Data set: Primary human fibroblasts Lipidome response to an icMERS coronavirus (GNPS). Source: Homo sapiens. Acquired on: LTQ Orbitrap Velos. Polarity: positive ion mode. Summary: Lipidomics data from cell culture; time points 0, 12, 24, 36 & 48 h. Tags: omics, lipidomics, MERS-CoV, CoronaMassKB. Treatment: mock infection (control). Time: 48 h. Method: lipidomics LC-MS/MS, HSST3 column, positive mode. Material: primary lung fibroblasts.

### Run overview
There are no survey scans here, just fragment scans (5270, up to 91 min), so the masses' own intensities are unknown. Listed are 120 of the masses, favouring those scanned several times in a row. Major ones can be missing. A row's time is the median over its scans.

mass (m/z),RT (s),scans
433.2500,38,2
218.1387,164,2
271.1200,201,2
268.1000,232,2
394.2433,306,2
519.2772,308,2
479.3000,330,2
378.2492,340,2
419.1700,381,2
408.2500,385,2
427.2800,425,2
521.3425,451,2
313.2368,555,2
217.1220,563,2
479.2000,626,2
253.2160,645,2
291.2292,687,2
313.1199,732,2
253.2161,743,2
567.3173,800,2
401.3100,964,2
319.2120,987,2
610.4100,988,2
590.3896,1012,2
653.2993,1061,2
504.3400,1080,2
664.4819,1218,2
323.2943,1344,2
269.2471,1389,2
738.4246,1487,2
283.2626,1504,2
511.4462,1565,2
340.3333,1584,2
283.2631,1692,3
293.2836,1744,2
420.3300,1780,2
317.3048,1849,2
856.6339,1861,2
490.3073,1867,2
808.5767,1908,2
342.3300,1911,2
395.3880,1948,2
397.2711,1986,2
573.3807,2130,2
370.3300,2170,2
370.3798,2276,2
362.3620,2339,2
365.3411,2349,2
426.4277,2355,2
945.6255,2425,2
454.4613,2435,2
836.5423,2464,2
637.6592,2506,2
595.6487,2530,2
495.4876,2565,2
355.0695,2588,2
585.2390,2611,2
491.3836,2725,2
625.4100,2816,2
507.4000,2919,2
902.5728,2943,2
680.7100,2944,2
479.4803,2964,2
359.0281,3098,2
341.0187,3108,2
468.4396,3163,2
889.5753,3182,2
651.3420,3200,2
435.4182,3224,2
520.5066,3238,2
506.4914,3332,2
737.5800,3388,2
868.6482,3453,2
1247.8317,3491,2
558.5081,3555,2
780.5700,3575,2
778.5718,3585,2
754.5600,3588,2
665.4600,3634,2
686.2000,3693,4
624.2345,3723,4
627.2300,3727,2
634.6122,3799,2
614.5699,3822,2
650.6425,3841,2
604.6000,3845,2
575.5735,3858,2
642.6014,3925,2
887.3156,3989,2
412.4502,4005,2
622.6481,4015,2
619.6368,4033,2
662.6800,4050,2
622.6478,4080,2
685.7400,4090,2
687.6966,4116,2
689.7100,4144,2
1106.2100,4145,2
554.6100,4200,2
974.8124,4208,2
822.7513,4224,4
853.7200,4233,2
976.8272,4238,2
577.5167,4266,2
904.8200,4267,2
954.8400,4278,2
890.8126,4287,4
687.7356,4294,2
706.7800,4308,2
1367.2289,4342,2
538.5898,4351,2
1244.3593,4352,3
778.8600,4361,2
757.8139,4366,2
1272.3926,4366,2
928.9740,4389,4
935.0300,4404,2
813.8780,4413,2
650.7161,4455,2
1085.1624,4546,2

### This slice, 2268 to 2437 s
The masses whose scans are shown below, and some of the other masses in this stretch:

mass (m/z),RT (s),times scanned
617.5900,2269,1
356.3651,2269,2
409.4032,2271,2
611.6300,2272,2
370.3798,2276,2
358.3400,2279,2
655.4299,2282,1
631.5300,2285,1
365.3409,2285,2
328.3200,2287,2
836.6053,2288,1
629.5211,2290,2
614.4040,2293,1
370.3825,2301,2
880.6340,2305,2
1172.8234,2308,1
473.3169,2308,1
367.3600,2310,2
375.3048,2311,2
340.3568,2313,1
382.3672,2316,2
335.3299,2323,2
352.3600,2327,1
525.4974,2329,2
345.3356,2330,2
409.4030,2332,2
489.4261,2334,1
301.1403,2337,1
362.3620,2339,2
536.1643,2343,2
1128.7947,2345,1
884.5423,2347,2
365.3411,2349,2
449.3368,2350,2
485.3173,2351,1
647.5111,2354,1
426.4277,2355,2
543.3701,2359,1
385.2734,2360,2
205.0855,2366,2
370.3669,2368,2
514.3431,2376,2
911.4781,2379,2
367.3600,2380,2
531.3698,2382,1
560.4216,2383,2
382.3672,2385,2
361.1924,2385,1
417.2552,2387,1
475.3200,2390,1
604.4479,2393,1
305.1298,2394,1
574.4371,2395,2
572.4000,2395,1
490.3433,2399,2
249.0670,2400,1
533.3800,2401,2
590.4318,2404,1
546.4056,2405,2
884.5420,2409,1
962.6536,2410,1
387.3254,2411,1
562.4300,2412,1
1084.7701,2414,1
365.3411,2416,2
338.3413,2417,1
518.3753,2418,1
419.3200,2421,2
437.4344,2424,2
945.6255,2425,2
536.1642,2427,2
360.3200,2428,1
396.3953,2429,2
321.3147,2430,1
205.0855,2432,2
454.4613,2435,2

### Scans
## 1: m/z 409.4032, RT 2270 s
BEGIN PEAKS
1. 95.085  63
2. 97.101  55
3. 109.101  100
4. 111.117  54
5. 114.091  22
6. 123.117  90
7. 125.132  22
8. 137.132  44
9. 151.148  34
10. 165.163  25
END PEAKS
Likely formula C27H52O2 ([M+H]+, ion C27H53O2+). (p = 0.93).
Peak assignments:
  95.085 C7H11+
  97.101 C7H13+
  109.101 C8H13+
  111.117 C8H15+
  123.117 C9H15+
  125.132 C9H17+
  137.132 C10H17+
  151.148 C11H19+
  165.163 C12H21+

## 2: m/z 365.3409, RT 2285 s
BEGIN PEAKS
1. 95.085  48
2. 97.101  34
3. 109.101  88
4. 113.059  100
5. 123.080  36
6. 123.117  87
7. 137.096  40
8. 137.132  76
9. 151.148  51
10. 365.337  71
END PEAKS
Ion formula C24H45O2+; adduct and structure open. (p = 0.96).
Peak assignments:
  95.085 C7H11+
  97.101 C7H13+
  109.101 C8H13+
  113.059 C6H9O2+
  123.080 C8H11O+
  123.117 C9H15+
  137.096 C9H13O+
  137.132 C10H17+
  151.148 C11H19+
  365.337 precursor

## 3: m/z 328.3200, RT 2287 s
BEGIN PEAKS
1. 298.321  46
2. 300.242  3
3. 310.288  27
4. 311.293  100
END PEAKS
Ion formula C20H42NO2+; adduct and structure open. (p = 1.00).
Peak assignments:
  311.293 C20H39O2+ (NH3 lost)

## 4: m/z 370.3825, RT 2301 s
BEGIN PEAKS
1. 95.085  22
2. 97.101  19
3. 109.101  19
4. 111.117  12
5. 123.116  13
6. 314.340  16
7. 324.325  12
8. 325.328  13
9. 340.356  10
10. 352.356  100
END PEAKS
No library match. Formula: undetermined. By mass alone: 123.116 C9H15+, 111.117 C8H15+, 109.101 C8H13+, 97.101 C7H13+, 95.085 C7H11+.

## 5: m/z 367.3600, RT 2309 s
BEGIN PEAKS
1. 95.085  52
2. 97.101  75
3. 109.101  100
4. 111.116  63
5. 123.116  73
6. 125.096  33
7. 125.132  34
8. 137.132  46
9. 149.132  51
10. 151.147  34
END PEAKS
Likely formula C24H46O2 ([M+H]+, ion C24H47O2+). (p = 0.91).
Peak assignments:
  95.085 C7H11+
  97.101 C7H13+
  109.101 C8H13+
  111.116 C8H15+
  123.116 C9H15+
  125.096 C8H13O+
  125.132 C9H17+
  137.132 C10H17+
  149.132 C11H17+
  151.147 C11H19+

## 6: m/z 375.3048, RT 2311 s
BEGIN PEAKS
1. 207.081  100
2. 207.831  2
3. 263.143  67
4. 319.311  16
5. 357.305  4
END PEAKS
Best ion formula, uncertain: C28H39+. A better scan would help confirm this. Much of the strong signal is not assigned to this ion.

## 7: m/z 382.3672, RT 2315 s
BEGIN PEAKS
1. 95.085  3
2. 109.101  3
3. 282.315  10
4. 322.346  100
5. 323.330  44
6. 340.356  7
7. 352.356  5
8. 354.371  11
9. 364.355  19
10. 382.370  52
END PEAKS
Likely formula C24H47NO2 ([M+H]+, ion C24H48NO2+). (p = 0.94).
Peak assignments:
  282.315 C19H40N+
  322.346 C22H44N+ (C2H4O2 lost)
  323.330 C22H43O+ (C2H5NO lost)
  340.356 C22H46NO+ (C2H2O lost)
  352.356 C23H46NO+ (CH2O lost)
  354.371 C23H48NO+ (CO lost)
  364.355 C24H46NO+ (H2O lost)
  382.370 precursor

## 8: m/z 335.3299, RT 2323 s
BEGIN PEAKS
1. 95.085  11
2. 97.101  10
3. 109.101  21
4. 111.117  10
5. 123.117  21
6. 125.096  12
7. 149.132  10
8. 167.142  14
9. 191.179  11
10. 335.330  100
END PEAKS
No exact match. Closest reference: Lactobacillic acid, CCCCCCC1CC1CCCCCCCCCC(=O)O ([M+H-H2O]+ 279.2682), shifted by +56.0626 (+C4H8). That gives C23H43O+. Treat the relationship as a lead only.
Peak assignments:
  95.085 C7H11+
  97.101 C7H13+
  109.101 C8H13+
  111.117 C8H15+
  123.117 C9H15+
  125.096 C8H13O+
  149.132 C11H17+
  167.142 C11H19O+
  191.179 C14H23+
  335.330 precursor

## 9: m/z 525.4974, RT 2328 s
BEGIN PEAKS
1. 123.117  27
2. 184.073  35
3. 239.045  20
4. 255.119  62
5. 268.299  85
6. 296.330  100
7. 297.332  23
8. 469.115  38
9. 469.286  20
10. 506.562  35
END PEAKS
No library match. Formula: undetermined. By mass alone: 123.117 C9H15+.

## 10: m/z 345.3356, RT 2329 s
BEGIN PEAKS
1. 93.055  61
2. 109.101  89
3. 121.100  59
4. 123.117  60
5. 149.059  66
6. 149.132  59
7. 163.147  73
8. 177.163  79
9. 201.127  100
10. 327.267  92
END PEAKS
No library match. Formula: undetermined. By mass alone: 123.117 C9H15+, 109.101 C8H13+, 93.055 C3H9O3+.

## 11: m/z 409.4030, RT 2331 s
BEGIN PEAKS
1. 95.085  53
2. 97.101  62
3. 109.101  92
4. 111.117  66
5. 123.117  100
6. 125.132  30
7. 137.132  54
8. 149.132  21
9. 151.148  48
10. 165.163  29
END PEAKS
Likely formula C27H52O2 ([M+H]+, ion C27H53O2+). (p = 0.94).
Peak assignments:
  95.085 C7H11+
  97.101 C7H13+
  109.101 C8H13+
  111.117 C8H15+
  123.117 C9H15+
  125.132 C9H17+
  137.132 C10H17+
  149.132 C11H17+
  151.148 C11H19+
  165.163 C12H21+

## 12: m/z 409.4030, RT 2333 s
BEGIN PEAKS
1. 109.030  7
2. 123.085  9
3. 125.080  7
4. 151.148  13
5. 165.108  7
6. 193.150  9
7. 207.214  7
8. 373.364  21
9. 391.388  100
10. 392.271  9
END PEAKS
Likely formula C27H52O2 ([M+H]+, ion C27H53O2+).

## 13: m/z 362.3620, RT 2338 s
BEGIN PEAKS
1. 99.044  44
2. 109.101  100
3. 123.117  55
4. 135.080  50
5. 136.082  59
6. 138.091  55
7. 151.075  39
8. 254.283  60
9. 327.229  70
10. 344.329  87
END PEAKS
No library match. Formula: undetermined. By mass alone: 123.117 C9H15+, 109.101 C8H13+.

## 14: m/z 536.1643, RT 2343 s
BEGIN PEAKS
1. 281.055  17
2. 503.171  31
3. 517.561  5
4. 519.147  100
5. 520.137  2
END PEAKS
Likely siloxane background ion. A better scan would help confirm this. (p = 0.93)

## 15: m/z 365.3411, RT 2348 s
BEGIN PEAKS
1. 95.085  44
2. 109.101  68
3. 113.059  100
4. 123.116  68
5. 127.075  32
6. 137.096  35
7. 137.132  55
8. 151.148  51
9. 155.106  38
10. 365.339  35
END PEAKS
Ion formula C24H45O2+; adduct and structure open. (p = 0.96).
Peak assignments:
  95.085 C7H11+
  109.101 C8H13+
  113.059 C6H9O2+
  123.116 C9H15+
  127.075 C7H11O2+
  137.096 C9H13O+
  137.132 C10H17+
  151.148 C11H19+
  155.106 C9H15O2+
  365.339 precursor

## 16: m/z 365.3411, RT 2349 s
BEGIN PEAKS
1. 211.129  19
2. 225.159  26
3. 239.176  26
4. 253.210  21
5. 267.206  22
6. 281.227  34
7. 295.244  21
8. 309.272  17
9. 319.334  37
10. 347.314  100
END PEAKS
Ion formula C24H45O2+; adduct and structure open. A better scan would help confirm this. Much of the strong signal is not assigned to this ion.

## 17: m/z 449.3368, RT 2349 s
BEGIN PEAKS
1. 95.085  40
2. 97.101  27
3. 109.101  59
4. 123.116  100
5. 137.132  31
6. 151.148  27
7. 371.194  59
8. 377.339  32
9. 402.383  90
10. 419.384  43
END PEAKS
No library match. Formula: undetermined. By mass alone: 151.148 C11H19+, 137.132 C10H17+, 123.116 C9H15+, 109.101 C8H13+, 97.101 C7H13+, 95.085 C7H11+.

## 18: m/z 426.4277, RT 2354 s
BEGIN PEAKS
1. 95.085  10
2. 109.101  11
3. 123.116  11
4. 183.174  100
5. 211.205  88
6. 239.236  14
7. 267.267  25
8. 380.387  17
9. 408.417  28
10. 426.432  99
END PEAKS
Ion formula C27H56NO2+; adduct and structure open. (p = 0.97).
Peak assignments:
  95.085 C7H11+
  109.101 C8H13+
  123.116 C9H15+
  183.174 C12H23O+
  211.205 C14H27O+
  239.236 C16H31O+
  267.267 C18H35O+
  380.387 C25H50NO+ (C2H6O lost)
  408.417 C27H54NO+ (H2O lost)
  426.432 precursor

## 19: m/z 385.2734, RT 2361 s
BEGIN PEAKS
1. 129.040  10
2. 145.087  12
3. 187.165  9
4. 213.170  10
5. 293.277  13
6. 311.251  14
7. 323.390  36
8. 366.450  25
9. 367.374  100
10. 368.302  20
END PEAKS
Ion formula C25H37O3+; adduct and structure open. A better scan would help confirm this.

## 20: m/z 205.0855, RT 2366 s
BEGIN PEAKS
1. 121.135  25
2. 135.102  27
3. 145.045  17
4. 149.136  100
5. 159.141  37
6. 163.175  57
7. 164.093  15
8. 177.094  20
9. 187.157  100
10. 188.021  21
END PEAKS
Ion formula C12H13O3+; adduct and structure open. A better scan would help confirm this. Much of the strong signal is not assigned to this ion.

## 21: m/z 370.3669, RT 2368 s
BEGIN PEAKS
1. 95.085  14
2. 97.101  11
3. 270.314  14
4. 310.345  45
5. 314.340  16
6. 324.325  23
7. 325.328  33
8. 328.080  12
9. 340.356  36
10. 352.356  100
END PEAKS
Ion formula C23H48NO2+; adduct and structure open. A better scan would help confirm this. (p = 0.95).
Peak assignments:
  95.085 C7H11+
  97.101 C7H13+
  270.314 C18H40N+
  310.345 C21H44N+ (C2H4O2 lost)
  314.340 C20H44NO+ (C3H4O lost)
  324.325 C21H42NO+ (C2H6O lost)
  340.356 C22H46NO+ (CH2O lost)
  352.356 C23H46NO+ (H2O lost)

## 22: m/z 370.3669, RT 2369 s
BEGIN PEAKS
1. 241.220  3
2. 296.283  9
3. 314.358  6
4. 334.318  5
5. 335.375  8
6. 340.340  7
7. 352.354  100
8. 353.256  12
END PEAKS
Ion formula C23H48NO2+; adduct and structure open. (p = 0.97).
Peak assignments:
  352.354 C23H46NO+ (H2O lost)

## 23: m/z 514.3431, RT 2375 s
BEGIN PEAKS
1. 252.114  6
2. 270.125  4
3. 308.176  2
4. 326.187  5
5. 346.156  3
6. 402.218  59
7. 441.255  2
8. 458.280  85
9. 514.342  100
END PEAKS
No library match. Candidate ion formulas, none certain: C31H49NO3P+, score 0.11. Mass differences fit C4H8 to 458.280.

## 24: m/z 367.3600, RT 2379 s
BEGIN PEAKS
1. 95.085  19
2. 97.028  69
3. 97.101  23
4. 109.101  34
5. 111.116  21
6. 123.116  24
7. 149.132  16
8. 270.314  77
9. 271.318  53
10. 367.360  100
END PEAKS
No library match. Formula: undetermined. By mass alone: 149.132 C11H17+, 123.116 C9H15+, 111.116 C8H15+, 109.101 C8H13+, 97.101 C7H13+, 95.085 C7H11+.

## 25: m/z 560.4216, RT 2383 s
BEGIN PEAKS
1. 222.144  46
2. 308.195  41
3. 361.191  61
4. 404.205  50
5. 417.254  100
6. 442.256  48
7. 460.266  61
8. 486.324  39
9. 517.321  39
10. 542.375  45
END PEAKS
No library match. Formula: undetermined.

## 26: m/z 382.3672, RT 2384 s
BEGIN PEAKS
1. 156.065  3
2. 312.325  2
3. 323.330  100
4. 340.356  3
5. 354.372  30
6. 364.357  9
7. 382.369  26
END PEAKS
Likely formula C24H47NO2 ([M+H]+, ion C24H48NO2+). (p = 0.94).
Peak assignments:
  323.330 C22H43O+ (C2H5NO lost)
  354.372 C23H48NO+ (CO lost)
  364.357 C24H46NO+ (H2O lost)
  382.369 precursor

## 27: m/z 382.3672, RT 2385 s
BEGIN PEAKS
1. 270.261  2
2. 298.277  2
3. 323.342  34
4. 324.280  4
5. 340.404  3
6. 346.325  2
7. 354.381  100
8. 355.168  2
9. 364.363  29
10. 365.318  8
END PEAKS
Ion formula C24H48NO2+; adduct and structure open. A better scan would help confirm this. Much of the strong signal is not assigned to this ion.

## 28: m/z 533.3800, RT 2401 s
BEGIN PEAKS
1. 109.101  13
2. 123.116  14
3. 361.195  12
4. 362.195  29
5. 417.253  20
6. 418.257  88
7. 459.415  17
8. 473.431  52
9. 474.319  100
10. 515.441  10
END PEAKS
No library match. Formula: undetermined. By mass alone: 123.116 C9H15+, 109.101 C8H13+.

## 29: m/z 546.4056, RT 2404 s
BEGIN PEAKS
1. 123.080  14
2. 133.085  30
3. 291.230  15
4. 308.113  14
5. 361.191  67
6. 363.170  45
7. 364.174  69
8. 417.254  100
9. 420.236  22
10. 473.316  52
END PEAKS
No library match. Formula: undetermined.

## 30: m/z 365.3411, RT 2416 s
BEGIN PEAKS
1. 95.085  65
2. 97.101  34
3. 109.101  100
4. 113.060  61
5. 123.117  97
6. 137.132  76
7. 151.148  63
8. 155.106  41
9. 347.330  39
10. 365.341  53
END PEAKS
Ion formula C24H45O2+; adduct and structure open. (p = 0.96).
Peak assignments:
  95.085 C7H11+
  97.101 C7H13+
  109.101 C8H13+
  113.060 C6H9O2+
  123.117 C9H15+
  137.132 C10H17+
  151.148 C11H19+
  155.106 C9H15O2+
  347.330 C24H43O+ (H2O lost)
  365.341 precursor

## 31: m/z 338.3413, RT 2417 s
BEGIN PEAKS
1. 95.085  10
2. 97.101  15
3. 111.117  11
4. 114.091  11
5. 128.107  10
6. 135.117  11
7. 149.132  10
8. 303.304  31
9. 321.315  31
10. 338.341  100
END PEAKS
Likely formula C22H43NO ([M+H]+, ion C22H44NO+). (p = 0.97). Likely class: Fatty Acyls.
Peak assignments:
  95.085 C7H11+
  97.101 C7H13+
  111.117 C8H15+
  114.091 C6H12NO+
  128.107 C7H14NO+
  135.117 C10H15+
  149.132 C11H17+
  303.304 C22H39+ (H2O + NH3 lost)
  321.315 C22H41O+ (NH3 lost)
  338.341 precursor

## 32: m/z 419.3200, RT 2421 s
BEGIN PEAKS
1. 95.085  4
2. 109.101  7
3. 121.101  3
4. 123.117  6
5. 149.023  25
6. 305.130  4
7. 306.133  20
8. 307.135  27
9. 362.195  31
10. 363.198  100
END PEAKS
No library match. Formula: undetermined. By mass alone: 123.117 C9H15+, 109.101 C8H13+.

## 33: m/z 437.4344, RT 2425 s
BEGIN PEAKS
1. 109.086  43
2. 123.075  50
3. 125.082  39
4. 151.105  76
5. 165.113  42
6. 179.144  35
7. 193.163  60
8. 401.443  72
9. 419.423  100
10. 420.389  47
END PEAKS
Best ion formula, uncertain: C29H57O2+. Much of the strong signal is not assigned to this ion.

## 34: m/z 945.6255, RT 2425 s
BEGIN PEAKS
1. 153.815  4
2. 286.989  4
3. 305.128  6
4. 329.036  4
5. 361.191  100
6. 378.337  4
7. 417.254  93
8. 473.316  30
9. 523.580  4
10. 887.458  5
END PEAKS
Best ion formula, uncertain: C58H91O6P2+. (p = 0.65). Likely class: Benzene and substituted derivatives.
Candidates for C29H45O3P [2M+H]+, with the chance of each:
  29% bis(2,4-ditert-butylphenyl) methyl phosphite, COP(Oc1ccc(C(C)(C)C)cc1C(C)(C)C)Oc1ccc(C(C)(C)C)cc1C(C)(C)C
  11% CC(C)(C)c1ccc(OP(C)(=O)Oc2ccc(C(C)(C)C)cc2C(C)(C)C)c(C(C)(C)C)c1
  60% none of these

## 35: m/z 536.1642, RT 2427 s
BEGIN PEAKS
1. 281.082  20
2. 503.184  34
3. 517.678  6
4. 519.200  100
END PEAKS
Likely siloxane background ion. A better scan would help confirm this. (p = 0.93)

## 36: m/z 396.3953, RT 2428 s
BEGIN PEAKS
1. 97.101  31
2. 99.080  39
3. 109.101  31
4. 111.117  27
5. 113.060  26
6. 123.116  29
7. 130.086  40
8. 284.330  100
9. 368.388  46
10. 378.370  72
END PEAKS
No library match. Formula: undetermined. By mass alone: 123.116 C9H15+, 111.117 C8H15+, 109.101 C8H13+, 97.101 C7H13+.

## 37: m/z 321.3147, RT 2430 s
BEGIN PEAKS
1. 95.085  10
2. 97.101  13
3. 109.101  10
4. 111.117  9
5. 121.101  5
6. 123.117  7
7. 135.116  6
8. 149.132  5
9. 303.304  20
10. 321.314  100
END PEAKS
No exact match. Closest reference: Lactobacillic acid, CCCCCCC1CC1CCCCCCCCCC(=O)O ([M+H-H2O]+ 279.2682), shifted by +42.0470 (+C3H6). That gives C22H41O+.
Peak assignments:
  95.085 C7H11+
  97.101 C7H13+
  109.101 C8H13+
  111.117 C8H15+
  121.101 C9H13+
  123.117 C9H15+
  135.116 C10H15+
  149.132 C11H17+
  303.304 C22H39+ (H2O lost)
  321.314 precursor

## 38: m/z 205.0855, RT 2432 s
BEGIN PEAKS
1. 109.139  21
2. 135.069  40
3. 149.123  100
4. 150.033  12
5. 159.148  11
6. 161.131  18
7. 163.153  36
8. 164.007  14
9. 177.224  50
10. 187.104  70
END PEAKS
Ion formula C12H13O3+; adduct and structure open. A better scan would help confirm this. Much of the strong signal is not assigned to this ion.

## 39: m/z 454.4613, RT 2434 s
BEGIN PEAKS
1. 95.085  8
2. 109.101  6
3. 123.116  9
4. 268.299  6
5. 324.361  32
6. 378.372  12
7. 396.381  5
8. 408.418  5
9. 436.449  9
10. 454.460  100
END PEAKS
Ion formula C29H60NO2+; adduct and structure open. (p = 0.98).
Peak assignments:
  95.085 C7H11+
  109.101 C8H13+
  123.116 C9H15+
  268.299 C18H38N+
  324.361 C22H46N+
  396.381 C25H50NO2+ (C4H10 lost)
  408.418 C27H54NO+ (C2H6O lost)
  436.449 C29H58NO+ (H2O lost)
  454.460 precursor

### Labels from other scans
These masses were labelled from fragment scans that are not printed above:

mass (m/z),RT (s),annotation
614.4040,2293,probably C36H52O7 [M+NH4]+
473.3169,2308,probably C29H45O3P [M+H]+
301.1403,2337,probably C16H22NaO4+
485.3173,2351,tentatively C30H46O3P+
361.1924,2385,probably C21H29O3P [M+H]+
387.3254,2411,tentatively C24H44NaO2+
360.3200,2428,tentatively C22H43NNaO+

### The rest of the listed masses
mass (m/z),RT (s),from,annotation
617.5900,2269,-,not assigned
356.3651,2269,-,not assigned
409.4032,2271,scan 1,probably C27H52O2 [M+H]+
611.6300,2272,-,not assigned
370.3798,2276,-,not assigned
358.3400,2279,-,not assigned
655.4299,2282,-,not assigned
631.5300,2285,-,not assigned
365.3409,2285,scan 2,C24H45O2+
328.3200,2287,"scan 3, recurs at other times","C20H42NO2+ (perhaps background, or a peak's tail)"
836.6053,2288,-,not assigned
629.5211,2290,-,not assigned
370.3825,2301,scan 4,not assigned
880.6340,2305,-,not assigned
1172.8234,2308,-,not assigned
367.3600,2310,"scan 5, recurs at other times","probably C24H46O2 [M+H]+ (perhaps background, or a peak's tail)"
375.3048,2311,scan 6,tentatively C28H39+ (the spectrum may be mixed)
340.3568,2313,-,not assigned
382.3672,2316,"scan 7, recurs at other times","probably C24H47NO2 [M+H]+ (perhaps background, or a peak's tail)"
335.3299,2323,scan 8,C23H43O+
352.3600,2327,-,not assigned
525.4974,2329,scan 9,not assigned
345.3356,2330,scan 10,not assigned
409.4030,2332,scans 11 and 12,probably C27H52O2 [M+H]+
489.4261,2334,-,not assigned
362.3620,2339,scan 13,not assigned
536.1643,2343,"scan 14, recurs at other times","probably a siloxane background ion (perhaps background, or a peak's tail)"
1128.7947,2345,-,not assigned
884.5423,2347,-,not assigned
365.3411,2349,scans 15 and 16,C24H45O2+
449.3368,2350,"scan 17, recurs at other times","not assigned (perhaps background, or a peak's tail)"
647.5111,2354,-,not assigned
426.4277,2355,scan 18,C27H56NO2+
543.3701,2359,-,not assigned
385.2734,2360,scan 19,probably C25H37O3+
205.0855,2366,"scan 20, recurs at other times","probably C12H13O3+ (the spectrum may be mixed) (perhaps background, or a peak's tail)"
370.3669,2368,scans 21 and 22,probably C23H48NO2+
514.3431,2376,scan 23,not assigned
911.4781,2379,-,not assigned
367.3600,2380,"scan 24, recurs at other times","not assigned (perhaps background, or a peak's tail)"
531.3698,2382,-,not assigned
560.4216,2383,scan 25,not assigned
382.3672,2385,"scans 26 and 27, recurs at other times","probably C24H47NO2 [M+H]+ (perhaps background, or a peak's tail)"
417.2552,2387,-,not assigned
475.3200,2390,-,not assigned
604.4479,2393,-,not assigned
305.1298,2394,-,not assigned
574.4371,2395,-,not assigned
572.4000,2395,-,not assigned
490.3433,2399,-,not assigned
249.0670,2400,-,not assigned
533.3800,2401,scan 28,not assigned
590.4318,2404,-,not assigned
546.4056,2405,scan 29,not assigned
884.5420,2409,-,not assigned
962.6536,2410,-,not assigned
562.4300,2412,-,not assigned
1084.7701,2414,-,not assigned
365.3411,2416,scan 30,C24H45O2+
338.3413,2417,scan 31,probably C22H43NO [M+H]+
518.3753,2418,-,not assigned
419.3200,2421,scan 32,not assigned
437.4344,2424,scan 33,tentatively C29H57O2+ (the spectrum may be mixed)
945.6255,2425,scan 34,tentatively C58H91O6P2+
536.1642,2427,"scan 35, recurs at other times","probably a siloxane background ion (perhaps background, or a peak's tail)"
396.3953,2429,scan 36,not assigned
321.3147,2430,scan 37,C22H41O+
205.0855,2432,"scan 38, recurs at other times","probably C12H13O3+ (the spectrum may be mixed) (perhaps background, or a peak's tail)"
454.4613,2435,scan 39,C29H60NO2+